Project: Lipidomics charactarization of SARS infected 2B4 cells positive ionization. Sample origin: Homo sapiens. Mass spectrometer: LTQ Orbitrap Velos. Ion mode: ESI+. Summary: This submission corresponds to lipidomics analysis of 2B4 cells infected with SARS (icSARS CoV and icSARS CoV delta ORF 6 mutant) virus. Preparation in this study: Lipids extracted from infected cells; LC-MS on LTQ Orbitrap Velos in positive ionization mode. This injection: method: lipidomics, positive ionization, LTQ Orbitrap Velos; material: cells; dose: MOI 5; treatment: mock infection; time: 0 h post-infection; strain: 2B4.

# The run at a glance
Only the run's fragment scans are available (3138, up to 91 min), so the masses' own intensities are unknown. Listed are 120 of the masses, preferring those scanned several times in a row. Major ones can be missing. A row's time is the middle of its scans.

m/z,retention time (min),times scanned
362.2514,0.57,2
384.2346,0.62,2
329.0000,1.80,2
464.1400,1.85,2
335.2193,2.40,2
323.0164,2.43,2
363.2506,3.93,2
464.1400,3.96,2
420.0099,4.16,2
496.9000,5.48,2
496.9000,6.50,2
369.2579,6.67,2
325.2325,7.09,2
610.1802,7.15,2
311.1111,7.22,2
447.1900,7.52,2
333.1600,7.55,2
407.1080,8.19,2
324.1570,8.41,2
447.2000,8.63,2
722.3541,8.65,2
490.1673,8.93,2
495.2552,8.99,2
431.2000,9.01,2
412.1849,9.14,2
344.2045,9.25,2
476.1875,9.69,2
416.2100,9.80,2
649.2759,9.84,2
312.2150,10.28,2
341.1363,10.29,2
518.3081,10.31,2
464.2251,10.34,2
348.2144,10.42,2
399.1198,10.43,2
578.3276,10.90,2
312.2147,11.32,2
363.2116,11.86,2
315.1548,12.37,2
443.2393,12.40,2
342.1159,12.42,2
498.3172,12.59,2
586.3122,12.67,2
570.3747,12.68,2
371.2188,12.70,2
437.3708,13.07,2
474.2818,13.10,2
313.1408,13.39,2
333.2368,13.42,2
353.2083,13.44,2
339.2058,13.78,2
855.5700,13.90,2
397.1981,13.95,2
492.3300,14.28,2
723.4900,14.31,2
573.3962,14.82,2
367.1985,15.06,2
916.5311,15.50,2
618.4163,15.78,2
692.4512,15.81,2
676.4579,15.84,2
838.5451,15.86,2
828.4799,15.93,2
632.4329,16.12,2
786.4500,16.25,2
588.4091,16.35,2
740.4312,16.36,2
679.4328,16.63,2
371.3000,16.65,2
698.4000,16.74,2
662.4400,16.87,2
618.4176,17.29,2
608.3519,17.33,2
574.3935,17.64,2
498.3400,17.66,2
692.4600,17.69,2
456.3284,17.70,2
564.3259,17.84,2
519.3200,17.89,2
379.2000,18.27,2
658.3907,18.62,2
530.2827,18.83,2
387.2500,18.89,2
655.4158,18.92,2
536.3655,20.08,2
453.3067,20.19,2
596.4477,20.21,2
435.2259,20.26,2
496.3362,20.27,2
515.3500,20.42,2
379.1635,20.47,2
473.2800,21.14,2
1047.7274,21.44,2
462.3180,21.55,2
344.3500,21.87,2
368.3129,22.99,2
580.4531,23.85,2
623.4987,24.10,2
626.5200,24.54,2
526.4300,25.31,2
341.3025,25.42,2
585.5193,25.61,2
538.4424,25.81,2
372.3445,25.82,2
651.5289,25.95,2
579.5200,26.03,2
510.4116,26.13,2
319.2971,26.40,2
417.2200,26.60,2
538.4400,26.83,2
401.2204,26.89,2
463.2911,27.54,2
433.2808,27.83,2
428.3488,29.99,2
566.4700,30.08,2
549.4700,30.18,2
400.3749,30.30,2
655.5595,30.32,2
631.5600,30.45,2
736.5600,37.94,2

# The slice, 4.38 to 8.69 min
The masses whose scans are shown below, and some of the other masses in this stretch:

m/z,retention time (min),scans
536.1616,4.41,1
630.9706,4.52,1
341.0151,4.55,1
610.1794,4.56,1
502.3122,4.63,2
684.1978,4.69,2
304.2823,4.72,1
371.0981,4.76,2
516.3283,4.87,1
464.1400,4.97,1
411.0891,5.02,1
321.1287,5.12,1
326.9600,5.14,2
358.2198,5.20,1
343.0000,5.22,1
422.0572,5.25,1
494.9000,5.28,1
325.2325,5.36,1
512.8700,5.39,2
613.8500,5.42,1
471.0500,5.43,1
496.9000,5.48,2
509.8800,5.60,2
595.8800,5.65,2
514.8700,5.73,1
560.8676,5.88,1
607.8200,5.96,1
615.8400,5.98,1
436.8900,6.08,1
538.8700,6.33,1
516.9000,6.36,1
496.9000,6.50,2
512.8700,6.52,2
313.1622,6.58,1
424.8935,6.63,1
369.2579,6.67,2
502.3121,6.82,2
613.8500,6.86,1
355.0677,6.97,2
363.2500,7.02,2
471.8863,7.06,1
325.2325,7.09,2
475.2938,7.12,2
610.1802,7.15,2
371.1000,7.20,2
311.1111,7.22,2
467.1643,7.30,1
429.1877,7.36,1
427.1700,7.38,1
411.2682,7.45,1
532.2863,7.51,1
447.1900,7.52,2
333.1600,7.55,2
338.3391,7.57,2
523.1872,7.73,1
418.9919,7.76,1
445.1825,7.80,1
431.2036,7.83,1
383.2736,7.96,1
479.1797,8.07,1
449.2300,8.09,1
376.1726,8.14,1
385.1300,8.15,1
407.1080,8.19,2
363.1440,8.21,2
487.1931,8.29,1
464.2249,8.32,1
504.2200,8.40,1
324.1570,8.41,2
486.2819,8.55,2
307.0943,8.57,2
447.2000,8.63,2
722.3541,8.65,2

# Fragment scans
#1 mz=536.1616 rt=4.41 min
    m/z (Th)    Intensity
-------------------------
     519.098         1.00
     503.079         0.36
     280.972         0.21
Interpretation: Reads as siloxane background ion. This scan alone may not settle the call.

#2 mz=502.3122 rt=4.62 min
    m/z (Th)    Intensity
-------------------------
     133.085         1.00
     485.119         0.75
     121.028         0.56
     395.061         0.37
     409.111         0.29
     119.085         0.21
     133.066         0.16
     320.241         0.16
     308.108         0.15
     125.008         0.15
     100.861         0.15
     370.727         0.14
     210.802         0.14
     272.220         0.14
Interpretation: Best ion formula, uncertain: C29H44NO6+. This scan alone may not settle the call.
Annotated peaks: m/z 320.241 C16H34NO5+ | m/z 272.220 C15H30NO3+ | m/z 121.028 C7H5O2+ | m/z 119.085 C9H11+

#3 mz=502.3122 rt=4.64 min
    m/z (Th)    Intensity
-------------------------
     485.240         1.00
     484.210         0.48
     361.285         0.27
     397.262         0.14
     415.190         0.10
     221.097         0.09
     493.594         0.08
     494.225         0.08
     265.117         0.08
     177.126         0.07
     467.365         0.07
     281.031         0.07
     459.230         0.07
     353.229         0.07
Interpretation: Best ion formula, uncertain: C29H44NO6+. This scan alone may not settle the call. Some main peaks are unassigned, so the spectrum may be mixed.

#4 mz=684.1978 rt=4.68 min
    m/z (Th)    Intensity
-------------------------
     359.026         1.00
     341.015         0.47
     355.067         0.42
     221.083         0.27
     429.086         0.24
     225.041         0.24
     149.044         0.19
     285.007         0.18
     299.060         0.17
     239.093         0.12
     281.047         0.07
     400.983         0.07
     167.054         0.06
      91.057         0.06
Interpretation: Reads as siloxane background ion.

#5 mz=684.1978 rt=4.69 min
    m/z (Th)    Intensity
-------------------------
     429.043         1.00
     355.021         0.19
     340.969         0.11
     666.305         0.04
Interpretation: Reads as siloxane background ion. This scan alone may not settle the call.

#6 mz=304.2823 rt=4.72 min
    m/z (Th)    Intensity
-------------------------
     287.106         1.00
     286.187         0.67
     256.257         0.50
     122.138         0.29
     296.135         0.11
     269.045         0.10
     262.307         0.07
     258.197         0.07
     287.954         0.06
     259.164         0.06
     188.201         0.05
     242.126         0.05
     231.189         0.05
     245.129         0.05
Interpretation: The ion is C17H38NO3+. This scan alone may not settle the call. Some main peaks are unassigned, so the spectrum may be mixed.

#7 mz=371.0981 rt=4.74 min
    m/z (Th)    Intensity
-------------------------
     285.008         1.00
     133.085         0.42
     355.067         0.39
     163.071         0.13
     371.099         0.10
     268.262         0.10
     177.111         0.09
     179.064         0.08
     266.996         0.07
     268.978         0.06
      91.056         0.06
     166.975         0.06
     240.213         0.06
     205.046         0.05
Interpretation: Reads as siloxane background ion.

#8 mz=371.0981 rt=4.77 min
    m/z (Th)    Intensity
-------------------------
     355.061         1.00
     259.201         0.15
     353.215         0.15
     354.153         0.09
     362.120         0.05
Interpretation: Reads as siloxane background ion. This scan alone may not settle the call.

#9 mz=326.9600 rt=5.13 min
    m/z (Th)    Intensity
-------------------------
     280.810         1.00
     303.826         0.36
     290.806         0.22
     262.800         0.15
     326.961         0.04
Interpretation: Reads as inorganic or metal-containing ion.

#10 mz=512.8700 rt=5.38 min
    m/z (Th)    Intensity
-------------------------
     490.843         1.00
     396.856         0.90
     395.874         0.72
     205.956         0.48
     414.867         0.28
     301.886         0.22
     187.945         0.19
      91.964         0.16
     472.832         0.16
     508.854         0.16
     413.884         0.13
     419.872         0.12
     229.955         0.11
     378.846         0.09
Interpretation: Reads as inorganic or metal-containing ion.

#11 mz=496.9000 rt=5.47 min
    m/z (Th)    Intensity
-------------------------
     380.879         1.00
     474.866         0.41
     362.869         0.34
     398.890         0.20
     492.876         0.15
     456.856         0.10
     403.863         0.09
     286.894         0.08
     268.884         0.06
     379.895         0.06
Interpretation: Reads as inorganic or metal-containing ion.

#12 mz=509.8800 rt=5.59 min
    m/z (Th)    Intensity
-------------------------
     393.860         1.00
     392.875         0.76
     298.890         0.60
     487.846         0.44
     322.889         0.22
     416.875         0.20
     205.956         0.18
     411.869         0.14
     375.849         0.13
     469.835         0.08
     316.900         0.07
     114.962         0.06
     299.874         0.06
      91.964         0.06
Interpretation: Reads as inorganic or metal-containing ion.

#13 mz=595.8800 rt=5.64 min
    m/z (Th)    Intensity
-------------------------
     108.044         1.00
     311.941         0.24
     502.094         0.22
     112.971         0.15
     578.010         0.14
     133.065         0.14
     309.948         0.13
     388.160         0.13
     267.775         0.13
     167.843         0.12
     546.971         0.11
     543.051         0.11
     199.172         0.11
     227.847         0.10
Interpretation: Reads as inorganic or metal-containing ion. This scan alone may not settle the call.

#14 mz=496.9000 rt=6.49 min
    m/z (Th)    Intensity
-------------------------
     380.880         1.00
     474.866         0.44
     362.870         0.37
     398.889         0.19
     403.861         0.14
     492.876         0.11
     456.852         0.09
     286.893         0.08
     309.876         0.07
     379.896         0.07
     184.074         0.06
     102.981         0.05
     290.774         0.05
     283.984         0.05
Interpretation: Reads as inorganic or metal-containing ion.

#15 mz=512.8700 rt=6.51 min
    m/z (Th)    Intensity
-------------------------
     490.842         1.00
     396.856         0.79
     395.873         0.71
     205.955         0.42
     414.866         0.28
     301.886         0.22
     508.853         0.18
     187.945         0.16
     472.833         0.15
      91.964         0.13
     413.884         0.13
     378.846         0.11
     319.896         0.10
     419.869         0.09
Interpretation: Reads as inorganic or metal-containing ion.

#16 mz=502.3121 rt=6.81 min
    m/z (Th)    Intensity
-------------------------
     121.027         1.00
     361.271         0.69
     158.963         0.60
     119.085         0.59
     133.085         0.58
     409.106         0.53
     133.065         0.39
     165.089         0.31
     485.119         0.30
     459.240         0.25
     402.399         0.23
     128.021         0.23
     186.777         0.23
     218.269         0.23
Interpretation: By mass alone: 119.085 C9H11+.

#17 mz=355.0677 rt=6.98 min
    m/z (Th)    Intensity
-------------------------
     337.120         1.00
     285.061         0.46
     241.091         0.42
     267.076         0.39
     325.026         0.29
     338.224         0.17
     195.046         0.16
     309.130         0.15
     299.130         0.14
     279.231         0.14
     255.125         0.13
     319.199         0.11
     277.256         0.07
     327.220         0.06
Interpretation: Reads as siloxane background ion. This scan alone may not settle the call.

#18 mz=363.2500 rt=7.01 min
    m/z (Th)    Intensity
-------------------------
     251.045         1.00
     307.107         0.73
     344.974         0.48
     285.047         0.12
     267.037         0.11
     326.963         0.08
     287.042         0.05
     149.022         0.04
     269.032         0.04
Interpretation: Best ion formula, uncertain: C22H35O4+. Some main peaks are unassigned, so the spectrum may be mixed.

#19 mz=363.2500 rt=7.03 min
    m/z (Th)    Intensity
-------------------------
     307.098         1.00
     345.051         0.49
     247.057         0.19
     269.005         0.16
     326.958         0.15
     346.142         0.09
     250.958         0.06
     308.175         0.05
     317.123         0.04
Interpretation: Best ion formula, uncertain: C22H35O4+. Some main peaks are unassigned, so the spectrum may be mixed.

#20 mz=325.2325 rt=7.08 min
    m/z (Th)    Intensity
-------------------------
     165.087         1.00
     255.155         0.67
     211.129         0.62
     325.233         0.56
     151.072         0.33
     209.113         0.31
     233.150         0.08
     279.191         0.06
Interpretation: No annotation.

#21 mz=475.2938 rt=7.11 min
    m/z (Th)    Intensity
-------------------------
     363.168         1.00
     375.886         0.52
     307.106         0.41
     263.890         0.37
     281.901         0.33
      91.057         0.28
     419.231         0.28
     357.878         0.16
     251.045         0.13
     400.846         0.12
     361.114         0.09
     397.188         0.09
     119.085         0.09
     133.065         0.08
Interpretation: C28H44O4P+; most likely C28H43O4P as [M+H]+. No structure assigned.
Structure candidates for C28H43O4P [M+H]+, most likely first: bis(2,4-ditert-butylphenyl) hydrogen phosphate, CC(C)(C)c1ccc(OP(=O)(O)Oc2ccc(C(C)(C)C)cc2C(C)(C)C)c(C(C)(C)C)c1: 0.34 | bis(3,5-ditert-butyl-4-hydroxyphenyl)phosphinic acid, CC(C)(C)c1cc(P(=O)(O)c2cc(C(C)(C)C)c(O)c(C(C)(C)C)c2)cc(C(C)(C)C)c1O: 0.05 | bis(2,6-ditert-butylphenyl) hydrogen phosphate, CC(C)(C)c1cccc(C(C)(C)C)c1OP(=O)(O)Oc1c(C(C)(C)C)cccc1C(C)(C)C: 0.03 | CC(C)(C)c1cc(-c2cc(C(C)(C)C)cc(C(C)(C)C)c2OP(O)O)c(O)c(C(C)(C)C)c1: 0.03 | something else: 0.55
Annotated peaks: m/z 419.231 C24H36O4P+ (C4H8 lost) | m/z 363.168 C20H28O4P+ | m/z 307.106 C16H20O4P+ | m/z 251.045 C12H12O4P+ | m/z 133.065 C9H9O+ | m/z 119.085 C9H11+

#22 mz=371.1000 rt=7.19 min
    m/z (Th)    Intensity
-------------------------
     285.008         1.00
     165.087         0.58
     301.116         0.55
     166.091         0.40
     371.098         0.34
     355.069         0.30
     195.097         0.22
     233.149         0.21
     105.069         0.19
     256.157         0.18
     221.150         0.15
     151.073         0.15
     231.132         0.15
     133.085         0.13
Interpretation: By mass alone: 133.085 C6H13O3+, 105.069 C8H9+.

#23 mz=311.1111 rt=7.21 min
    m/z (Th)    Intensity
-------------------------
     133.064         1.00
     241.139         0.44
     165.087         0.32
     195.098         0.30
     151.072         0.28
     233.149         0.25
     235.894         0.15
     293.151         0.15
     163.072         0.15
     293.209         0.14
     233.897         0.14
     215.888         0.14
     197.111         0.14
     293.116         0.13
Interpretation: No confident match or formula.

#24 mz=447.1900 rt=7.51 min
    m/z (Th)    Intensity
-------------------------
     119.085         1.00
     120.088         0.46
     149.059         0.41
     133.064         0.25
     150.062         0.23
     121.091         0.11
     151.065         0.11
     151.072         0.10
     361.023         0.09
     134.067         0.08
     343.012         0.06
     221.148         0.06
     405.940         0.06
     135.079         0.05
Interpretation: By mass alone: 135.079 C9H11O+, 119.085 C9H11+.

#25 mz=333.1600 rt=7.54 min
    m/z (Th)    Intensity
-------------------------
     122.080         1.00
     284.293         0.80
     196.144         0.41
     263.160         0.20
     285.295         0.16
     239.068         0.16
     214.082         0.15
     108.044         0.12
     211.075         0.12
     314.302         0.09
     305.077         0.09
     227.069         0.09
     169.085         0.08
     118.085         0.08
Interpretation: By mass alone: 122.080 C4H12NO3+, 108.044 C6H6NO+.

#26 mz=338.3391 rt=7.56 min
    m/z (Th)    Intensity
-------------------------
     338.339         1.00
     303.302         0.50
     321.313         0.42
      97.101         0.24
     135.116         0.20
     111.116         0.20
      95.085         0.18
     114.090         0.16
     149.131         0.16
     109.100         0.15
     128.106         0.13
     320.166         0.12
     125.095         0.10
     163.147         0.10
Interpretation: C22H44NO+; most likely C22H43NO as [M+H]+. No structure assigned.
Annotated peaks: m/z 338.339 C22H44NO+ precursor | m/z 321.313 C22H41O+ (NH3 lost) | m/z 303.302 C22H39+ (H2O + NH3 lost) | m/z 163.147 C12H19+ | m/z 149.131 C11H17+ | m/z 135.116 C10H15+ | m/z 128.106 C7H14NO+ | m/z 125.095 C8H13O+ | m/z 114.090 C6H12NO+ | m/z 111.116 C8H15+ | m/z 109.100 C8H13+ | m/z 97.101 C7H13+ | m/z 95.085 C7H11+

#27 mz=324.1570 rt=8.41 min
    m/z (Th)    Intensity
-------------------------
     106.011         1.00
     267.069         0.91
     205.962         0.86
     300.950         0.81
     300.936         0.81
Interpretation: Best ion formula, uncertain: C20H22NO3+. This scan alone may not settle the call.

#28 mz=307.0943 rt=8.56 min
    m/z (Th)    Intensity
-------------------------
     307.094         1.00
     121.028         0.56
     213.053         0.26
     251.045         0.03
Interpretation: C19H15O4+; most likely C19H14O4 as [M+H]+. No structure assigned. Likely class: Benzene and substituted derivatives.
Structure candidates for C19H14O4 [M+H]+, most likely first: O=C(c1ccc(O)cc1)c1ccc(O)cc1-c1ccc(O)cc1: 0.16 | [4-(4-hydroxyphenoxy)phenyl]-(4-hydroxyphenyl)methanone, O=C(c1ccc(O)cc1)c1ccc(Oc2ccc(O)cc2)cc1: 0.04 | something else: 0.80
Annotated peaks: m/z 307.094 C19H15O4+ precursor | m/z 213.053 C13H9O3+ (C6H6O lost) | m/z 121.028 C7H5O2+

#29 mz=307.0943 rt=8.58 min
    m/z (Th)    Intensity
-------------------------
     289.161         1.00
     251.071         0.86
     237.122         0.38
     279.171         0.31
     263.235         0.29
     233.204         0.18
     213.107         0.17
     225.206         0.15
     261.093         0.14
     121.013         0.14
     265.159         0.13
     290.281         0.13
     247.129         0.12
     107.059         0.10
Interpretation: The ion is C19H15O4+. This scan alone may not settle the call. Some main peaks are unassigned, so the spectrum may be mixed.

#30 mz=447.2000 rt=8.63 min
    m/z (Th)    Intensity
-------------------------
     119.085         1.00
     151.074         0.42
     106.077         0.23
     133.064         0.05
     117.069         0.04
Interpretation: C24H31O8+; most likely C24H30O8 as [M+H]+. No structure assigned.
Structure candidates for C24H30O8 [M+H]+, most likely first: COc1ccc(C2OC3COC(c4ccc(C)c(C)c4)OC3C(C(O)CO)O2)cc1OC: 0.13 | COc1ccc(C2OCC3OC(c4ccc(C)c(C)c4)OC(C(O)CO)C3O2)cc1OC: 0.09 | something else: 0.78
Annotated peaks: m/z 151.074 C9H11O2+ | m/z 133.064 C9H9O+ | m/z 119.085 C9H11+ | m/z 117.069 C9H9+ | m/z 106.077 C8H10+•

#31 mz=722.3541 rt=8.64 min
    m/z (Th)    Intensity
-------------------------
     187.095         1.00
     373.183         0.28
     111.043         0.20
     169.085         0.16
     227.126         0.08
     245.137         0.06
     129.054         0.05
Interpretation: C33H56NO16+; most likely C33H52O16 as [M+NH4]+. No structure assigned. Likely class: Carboxylic acids and derivatives.
Annotated peaks: m/z 373.183 C18H29O8+ | m/z 245.137 C12H21O5+ | m/z 227.126 C12H19O4+ | m/z 187.095 C9H15O4+ | m/z 169.085 C9H13O3+ | m/z 129.054 C6H9O3+ | m/z 111.043 C6H7O2+

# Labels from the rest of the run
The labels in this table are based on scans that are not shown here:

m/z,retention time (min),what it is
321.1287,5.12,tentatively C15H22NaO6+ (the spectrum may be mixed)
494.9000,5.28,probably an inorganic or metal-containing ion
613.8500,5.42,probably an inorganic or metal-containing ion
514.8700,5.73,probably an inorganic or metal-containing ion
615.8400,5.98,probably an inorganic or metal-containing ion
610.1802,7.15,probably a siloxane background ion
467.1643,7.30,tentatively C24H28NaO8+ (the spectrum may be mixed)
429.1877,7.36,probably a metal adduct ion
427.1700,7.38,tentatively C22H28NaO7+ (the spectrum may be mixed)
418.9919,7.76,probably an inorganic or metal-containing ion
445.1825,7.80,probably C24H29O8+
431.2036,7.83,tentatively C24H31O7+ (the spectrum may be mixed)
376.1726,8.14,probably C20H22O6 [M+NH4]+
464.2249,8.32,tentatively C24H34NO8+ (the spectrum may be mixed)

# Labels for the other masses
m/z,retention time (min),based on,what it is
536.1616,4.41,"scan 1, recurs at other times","probably a siloxane background ion (perhaps background, or a peak's tail)"
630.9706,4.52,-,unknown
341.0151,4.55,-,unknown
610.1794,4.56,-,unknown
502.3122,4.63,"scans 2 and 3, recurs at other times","tentatively C29H44NO6+ (perhaps background, or a peak's tail)"
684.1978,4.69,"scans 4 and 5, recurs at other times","probably a siloxane background ion (perhaps background, or a peak's tail)"
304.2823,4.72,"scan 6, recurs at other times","probably C17H38NO3+ (the spectrum may be mixed) (perhaps background, or a peak's tail)"
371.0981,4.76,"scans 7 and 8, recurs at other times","probably a siloxane background ion (perhaps background, or a peak's tail)"
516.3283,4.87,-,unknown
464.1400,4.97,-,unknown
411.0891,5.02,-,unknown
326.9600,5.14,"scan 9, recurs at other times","probably an inorganic or metal-containing ion (perhaps background, or a peak's tail)"
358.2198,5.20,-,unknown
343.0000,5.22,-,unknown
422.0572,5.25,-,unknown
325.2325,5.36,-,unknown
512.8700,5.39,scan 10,probably an inorganic or metal-containing ion
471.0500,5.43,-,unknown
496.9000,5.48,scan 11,probably an inorganic or metal-containing ion
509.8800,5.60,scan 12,probably an inorganic or metal-containing ion
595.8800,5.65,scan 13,probably an inorganic or metal-containing ion
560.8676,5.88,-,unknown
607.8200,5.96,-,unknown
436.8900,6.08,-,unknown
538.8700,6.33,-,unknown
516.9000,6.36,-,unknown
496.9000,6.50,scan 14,probably an inorganic or metal-containing ion
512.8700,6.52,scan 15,probably an inorganic or metal-containing ion
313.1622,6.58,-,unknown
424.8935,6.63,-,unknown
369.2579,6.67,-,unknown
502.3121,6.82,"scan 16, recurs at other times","unknown (perhaps background, or a peak's tail)"
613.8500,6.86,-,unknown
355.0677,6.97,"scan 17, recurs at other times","probably a siloxane background ion (perhaps background, or a peak's tail)"
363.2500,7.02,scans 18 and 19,tentatively C22H35O4+ (the spectrum may be mixed)
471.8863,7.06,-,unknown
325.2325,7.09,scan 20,unknown
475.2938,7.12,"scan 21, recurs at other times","probably C28H43O4P [M+H]+ (perhaps background, or a peak's tail)"
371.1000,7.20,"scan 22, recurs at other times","unknown (perhaps background, or a peak's tail)"
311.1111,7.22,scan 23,unknown
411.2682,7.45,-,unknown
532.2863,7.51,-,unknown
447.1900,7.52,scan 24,unknown
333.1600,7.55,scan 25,unknown
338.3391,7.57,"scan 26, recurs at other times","probably C22H43NO [M+H]+ (perhaps background, or a peak's tail)"
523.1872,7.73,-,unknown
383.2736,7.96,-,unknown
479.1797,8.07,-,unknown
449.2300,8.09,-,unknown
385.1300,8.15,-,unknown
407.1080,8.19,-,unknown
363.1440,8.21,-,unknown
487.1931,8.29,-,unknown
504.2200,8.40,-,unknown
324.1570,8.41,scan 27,tentatively C20H22NO3+
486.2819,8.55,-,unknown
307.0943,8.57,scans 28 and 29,probably C19H14O4 [M+H]+
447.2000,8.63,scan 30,probably C24H30O8 [M+H]+
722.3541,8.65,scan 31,probably C33H52O16 [M+NH4]+